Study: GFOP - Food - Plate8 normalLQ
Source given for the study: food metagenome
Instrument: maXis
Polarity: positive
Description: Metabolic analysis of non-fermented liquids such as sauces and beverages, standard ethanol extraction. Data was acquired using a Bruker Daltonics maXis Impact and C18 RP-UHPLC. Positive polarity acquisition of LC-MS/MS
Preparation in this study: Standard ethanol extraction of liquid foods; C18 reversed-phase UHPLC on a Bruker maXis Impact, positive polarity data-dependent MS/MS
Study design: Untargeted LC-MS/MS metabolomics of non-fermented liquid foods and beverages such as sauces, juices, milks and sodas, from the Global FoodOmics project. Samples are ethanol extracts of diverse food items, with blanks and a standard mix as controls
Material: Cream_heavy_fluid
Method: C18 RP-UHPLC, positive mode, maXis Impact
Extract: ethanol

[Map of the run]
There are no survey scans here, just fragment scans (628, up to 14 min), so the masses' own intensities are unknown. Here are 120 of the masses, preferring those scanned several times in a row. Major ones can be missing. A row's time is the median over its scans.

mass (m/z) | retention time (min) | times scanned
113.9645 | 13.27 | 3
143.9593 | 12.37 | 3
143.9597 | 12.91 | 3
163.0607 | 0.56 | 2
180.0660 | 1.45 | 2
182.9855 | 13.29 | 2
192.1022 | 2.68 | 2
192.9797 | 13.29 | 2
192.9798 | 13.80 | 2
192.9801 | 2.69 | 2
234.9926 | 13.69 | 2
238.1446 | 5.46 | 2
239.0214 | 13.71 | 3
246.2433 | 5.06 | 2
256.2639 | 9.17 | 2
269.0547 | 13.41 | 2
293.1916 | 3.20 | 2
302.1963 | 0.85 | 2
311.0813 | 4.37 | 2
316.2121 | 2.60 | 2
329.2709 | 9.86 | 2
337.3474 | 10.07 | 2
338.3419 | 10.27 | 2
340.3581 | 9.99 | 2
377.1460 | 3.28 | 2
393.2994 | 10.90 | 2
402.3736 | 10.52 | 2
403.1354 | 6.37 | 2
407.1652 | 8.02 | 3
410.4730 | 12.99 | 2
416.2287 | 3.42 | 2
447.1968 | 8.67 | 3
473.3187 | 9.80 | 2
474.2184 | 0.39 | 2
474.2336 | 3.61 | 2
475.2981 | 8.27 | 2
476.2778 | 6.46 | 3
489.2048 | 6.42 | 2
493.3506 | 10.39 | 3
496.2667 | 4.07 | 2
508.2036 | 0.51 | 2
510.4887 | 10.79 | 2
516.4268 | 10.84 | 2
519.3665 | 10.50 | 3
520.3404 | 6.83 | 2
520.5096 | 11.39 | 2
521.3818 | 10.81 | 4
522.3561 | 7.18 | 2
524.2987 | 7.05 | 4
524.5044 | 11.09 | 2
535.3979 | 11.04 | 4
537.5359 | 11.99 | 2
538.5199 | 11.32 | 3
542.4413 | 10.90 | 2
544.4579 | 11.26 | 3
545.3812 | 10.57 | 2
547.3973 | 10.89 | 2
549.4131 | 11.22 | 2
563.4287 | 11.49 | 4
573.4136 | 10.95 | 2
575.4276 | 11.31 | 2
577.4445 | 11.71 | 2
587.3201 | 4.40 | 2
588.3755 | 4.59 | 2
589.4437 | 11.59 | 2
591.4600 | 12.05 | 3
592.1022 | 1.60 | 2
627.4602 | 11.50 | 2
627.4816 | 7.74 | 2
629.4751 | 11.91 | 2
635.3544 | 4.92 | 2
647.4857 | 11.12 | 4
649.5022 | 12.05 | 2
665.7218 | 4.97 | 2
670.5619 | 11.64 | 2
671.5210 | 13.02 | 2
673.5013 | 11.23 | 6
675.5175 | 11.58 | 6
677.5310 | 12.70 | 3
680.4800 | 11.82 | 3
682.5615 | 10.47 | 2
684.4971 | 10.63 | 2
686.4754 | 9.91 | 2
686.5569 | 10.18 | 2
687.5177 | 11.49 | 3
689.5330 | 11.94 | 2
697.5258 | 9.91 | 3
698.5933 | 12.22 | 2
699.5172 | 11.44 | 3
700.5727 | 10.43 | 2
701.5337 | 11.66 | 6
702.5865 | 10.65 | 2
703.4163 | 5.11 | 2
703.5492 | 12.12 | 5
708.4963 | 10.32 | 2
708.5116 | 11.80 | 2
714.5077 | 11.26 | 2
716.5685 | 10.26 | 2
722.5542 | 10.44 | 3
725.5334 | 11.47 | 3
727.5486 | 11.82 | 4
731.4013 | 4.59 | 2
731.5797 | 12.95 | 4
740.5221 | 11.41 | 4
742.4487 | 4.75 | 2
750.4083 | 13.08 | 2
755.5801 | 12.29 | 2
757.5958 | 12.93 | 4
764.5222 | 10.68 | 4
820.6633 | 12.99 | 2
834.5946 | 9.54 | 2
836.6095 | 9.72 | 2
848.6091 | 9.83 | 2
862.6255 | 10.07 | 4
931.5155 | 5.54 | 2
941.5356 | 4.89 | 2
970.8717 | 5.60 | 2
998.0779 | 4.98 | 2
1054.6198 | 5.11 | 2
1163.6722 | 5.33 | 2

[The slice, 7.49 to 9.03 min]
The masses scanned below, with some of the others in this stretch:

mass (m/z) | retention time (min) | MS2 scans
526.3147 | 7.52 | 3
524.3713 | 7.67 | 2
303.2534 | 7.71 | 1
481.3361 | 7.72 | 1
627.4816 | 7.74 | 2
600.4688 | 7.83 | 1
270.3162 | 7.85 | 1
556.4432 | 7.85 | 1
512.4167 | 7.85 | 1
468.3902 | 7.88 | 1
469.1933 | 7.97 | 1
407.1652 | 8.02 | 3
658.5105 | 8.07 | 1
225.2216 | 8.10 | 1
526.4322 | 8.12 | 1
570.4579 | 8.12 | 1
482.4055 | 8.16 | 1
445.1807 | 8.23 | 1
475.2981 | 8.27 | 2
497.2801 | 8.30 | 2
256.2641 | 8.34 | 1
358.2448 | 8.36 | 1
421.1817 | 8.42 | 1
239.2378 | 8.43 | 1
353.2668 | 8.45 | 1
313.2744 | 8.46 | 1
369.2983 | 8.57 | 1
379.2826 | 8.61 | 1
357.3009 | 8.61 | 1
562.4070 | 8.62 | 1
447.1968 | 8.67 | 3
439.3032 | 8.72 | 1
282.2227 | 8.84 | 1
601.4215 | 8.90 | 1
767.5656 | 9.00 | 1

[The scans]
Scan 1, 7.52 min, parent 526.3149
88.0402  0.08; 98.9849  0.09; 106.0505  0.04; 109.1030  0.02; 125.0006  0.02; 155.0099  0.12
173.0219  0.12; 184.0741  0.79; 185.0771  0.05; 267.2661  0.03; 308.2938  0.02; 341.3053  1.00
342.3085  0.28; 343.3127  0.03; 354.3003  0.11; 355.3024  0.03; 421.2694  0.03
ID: Ion formula C24H49NO9P+; adduct and structure open.

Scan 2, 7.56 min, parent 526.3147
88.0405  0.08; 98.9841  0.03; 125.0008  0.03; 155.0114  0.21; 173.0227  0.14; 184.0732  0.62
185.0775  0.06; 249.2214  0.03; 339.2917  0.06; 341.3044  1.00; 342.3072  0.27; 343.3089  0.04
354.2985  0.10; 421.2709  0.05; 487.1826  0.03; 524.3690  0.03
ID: Ion formula C24H49NO9P+; adduct and structure open.

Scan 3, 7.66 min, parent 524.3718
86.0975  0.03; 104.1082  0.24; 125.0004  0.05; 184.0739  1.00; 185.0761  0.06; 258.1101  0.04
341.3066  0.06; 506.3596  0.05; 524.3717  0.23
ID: LPC 18:0, C26H54NO7P, [M+H]+; lysophosphatidylcholine by its class-specific fragments.
Assigned peaks: m/z 524.3717 precursor | m/z 341.3066 C21H41O3+ | m/z 184.0739 C5H15NO4P+ | m/z 125.0004 C2H6O4P+ | m/z 104.1082 C5H14NO+

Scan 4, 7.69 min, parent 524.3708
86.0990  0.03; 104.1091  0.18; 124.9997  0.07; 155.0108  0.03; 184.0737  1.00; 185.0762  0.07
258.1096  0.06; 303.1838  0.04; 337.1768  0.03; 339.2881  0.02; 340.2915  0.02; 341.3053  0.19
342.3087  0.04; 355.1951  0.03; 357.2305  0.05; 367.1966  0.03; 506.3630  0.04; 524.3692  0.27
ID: Ion formula C26H55NO7P+; adduct and structure open. A better scan would help confirm this.
Assigned peaks: m/z 524.3692 precursor | m/z 184.0737 C5H15NO4P+ | m/z 124.9997 C2H6O4P+

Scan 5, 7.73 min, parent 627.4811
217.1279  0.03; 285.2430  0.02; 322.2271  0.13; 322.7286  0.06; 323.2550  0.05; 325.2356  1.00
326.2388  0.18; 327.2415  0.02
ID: Ion formula C34H68NaO8+; adduct and structure open.

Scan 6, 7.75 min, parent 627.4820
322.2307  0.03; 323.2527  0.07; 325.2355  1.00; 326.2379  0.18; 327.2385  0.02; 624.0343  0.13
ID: Ion formula C34H68NaO8+; adduct and structure open.

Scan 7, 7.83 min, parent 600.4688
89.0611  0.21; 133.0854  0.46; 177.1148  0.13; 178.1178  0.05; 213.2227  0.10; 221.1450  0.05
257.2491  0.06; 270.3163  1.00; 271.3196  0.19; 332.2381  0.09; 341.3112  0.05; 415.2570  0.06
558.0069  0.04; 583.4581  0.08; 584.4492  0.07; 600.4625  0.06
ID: Ion formula C30H66NO10+; adduct and structure open.
Assigned peaks: m/z 415.2570 C18H39O10+ | m/z 270.3163 C18H40N+ | m/z 257.2491 C16H33O2+ | m/z 213.2227 C14H29O+ | m/z 89.0611 C4H9O2+

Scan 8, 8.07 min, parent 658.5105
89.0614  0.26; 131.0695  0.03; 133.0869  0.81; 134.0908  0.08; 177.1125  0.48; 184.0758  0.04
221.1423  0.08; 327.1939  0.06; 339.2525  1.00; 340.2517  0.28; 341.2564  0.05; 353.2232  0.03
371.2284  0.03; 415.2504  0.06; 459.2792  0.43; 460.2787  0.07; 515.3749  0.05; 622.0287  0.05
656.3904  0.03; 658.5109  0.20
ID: Best ion formula, uncertain: C33H72NO11+.

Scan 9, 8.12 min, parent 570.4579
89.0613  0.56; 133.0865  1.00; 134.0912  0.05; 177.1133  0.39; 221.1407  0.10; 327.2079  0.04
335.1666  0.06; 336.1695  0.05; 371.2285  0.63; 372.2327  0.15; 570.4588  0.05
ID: Likely formula C29H60O9 ([M+NH4]+, ion C29H64NO9+).
Possible structures for C29H60O9 [M+NH4]+ (probability): CCCCCCCCCCCC(C)OCCOCCOCCOCCOCCOCCOCCOCCO, p=0.26 | CCCCCCCCCCCCCOCCOCCOCCOCCOCCOCCOCCOCCO, p=0.14 | CCCCCCCCCCC(CC)OCCOCCOCCOCCOCCOCCOCCOCCO (in silico), p=0.04 | CCCCCCC(CCCCCC)OCCOCCOCCOCCOCCOCCOCCOCCO (in silico), p=0.03 | none of these, p=0.53
Assigned peaks: m/z 570.4588 precursor | m/z 371.2285 C16H35O9+ | m/z 177.1133 C8H17O4+ | m/z 133.0865 C6H13O3+

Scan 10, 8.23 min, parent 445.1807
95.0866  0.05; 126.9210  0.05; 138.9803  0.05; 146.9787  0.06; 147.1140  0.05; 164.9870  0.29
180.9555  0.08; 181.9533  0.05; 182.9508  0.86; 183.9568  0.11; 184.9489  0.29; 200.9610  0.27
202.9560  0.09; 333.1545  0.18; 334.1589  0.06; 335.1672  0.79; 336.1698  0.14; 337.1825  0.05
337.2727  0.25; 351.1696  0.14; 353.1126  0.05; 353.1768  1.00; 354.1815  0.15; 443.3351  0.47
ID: Small ions: 147.1140 C6H15N2O2+, 95.0866 C7H11+. No formula scored well. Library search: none.

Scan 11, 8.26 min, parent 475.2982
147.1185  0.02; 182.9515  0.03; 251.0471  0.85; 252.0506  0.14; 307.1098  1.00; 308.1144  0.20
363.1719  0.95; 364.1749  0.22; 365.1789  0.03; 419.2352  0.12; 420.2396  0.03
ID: Likely formula C28H43O4P ([M+H]+, ion C28H44O4P+).

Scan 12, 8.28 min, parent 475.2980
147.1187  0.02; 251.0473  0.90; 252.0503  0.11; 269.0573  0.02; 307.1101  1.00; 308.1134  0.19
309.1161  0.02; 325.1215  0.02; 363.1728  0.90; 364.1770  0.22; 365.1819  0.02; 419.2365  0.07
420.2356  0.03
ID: Likely formula C28H43O4P ([M+H]+, ion C28H44O4P+).
Assigned peaks: m/z 419.2365 C24H36O4P+ (loss of C4H8) | m/z 307.1101 C16H20O4P+ | m/z 251.0473 C12H12O4P+

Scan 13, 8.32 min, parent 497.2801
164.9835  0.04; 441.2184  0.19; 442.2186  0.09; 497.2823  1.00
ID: Elutes with scan 11, and together they fit one molecule, C28H43O4P, as [M+H]+ there and [M+Na]+ here. So this ion is probably C28H43NaO4P+.
Assigned peaks: m/z 497.2823 precursor | m/z 441.2184 C24H35NaO4P+ (loss of C4H8)

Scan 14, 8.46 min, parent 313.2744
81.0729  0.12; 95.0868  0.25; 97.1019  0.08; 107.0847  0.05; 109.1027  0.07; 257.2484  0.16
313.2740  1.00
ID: Ion formula C19H37O3+; adduct and structure open.
Possible structures for C19H38O4 [M+H-H2O]+ (probability): 2,4-dihydroxyheptadecyl acetate, CCCCCCCCCCCCCC(O)CC(O)COC(C)=O, p=0.09 | none of these, p=0.91
Assigned peaks: m/z 313.2740 precursor | m/z 257.2484 C16H33O2+ (loss of C3H4O) | m/z 109.1027 C8H13+ | m/z 97.1019 C7H13+ | m/z 95.0868 C7H11+

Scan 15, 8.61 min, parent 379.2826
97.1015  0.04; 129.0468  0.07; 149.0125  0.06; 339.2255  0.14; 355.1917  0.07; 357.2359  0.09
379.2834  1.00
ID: Best ion formula, uncertain: C21H40NaO4+. May be an in-source fragment.

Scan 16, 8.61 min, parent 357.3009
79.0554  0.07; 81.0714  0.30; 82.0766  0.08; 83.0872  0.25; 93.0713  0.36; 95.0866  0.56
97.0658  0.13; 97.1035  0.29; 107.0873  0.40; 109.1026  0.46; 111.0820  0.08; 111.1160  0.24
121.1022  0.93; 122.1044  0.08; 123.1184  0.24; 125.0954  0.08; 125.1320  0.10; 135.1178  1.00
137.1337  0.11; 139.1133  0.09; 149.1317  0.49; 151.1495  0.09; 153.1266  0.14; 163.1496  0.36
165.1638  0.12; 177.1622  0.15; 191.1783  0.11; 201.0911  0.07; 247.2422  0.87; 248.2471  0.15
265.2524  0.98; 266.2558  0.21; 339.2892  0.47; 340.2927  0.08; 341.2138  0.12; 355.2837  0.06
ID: C21H40O4, seen as [M+H]+: MG 18:1.
Assigned peaks: m/z 165.1638 C12H21+ | m/z 163.1496 C12H19+ | m/z 151.1495 C11H19+ | m/z 139.1133 C9H15O+ | m/z 137.1337 C10H17+ | m/z 135.1178 C10H15+ | m/z 123.1184 C9H15+ | m/z 121.1022 C9H13+ | m/z 111.0820 C7H11O+ | m/z 109.1026 C8H13+ | m/z 97.0658 C6H9O+ | m/z 95.0866 C7H11+ | m/z 93.0713 C7H9+

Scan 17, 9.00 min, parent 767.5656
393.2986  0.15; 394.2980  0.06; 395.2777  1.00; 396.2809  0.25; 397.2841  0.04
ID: Best ion formula, uncertain: C42H80NaO10+.
Assigned peaks: m/z 395.2777 C21H40NaO5+ | m/z 393.2986 C22H42NaO4+

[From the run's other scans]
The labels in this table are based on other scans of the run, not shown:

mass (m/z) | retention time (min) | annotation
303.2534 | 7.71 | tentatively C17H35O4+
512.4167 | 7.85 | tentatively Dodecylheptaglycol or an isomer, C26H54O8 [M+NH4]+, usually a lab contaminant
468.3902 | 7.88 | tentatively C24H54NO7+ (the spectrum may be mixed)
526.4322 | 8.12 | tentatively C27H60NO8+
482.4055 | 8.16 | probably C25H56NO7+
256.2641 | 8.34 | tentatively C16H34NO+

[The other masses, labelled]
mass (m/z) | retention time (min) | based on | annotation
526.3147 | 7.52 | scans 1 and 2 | probably C24H49NO9P+
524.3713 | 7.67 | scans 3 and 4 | LPC 18:0, C26H54NO7P [M+H]+
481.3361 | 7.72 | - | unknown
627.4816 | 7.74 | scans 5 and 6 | probably C34H68NaO8+
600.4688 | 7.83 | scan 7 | C30H66NO10+
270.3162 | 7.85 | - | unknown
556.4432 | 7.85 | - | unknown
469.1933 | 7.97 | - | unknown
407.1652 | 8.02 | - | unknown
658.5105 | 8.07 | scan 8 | tentatively C33H72NO11+
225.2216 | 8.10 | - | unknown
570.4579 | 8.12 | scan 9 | probably C29H60O9 [M+NH4]+
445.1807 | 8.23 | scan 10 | unknown
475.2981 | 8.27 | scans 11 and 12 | probably C28H43O4P [M+H]+
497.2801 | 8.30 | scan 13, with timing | probably [M+Na]+ of the molecule that gives 475.2981 (C28H43O4P)
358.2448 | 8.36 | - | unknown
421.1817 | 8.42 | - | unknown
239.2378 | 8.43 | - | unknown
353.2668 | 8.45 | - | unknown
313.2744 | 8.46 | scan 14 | C19H37O3+
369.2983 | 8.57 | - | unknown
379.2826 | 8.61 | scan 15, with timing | probably [M+Na]+ of the molecule that gives 357.3009 (putatively MG 18:1)
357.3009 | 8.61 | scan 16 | putatively MG 18:1, C21H40O4 [M+H]+
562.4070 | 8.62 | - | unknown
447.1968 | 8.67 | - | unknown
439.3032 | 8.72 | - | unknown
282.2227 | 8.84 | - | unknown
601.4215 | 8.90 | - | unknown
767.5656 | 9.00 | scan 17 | tentatively C42H80NaO10+

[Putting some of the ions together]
- At 8.27 min, 2 masses probably come from one molecule, C28H43O4P: 475.2981 [M+H]+ and 497.2801 [M+Na]+.
- At 8.61 min, 2 masses probably come from one molecule, putatively MG 18:1 (C21H40O4): 357.3009 [M+H]+ and 379.2826 [M+Na]+.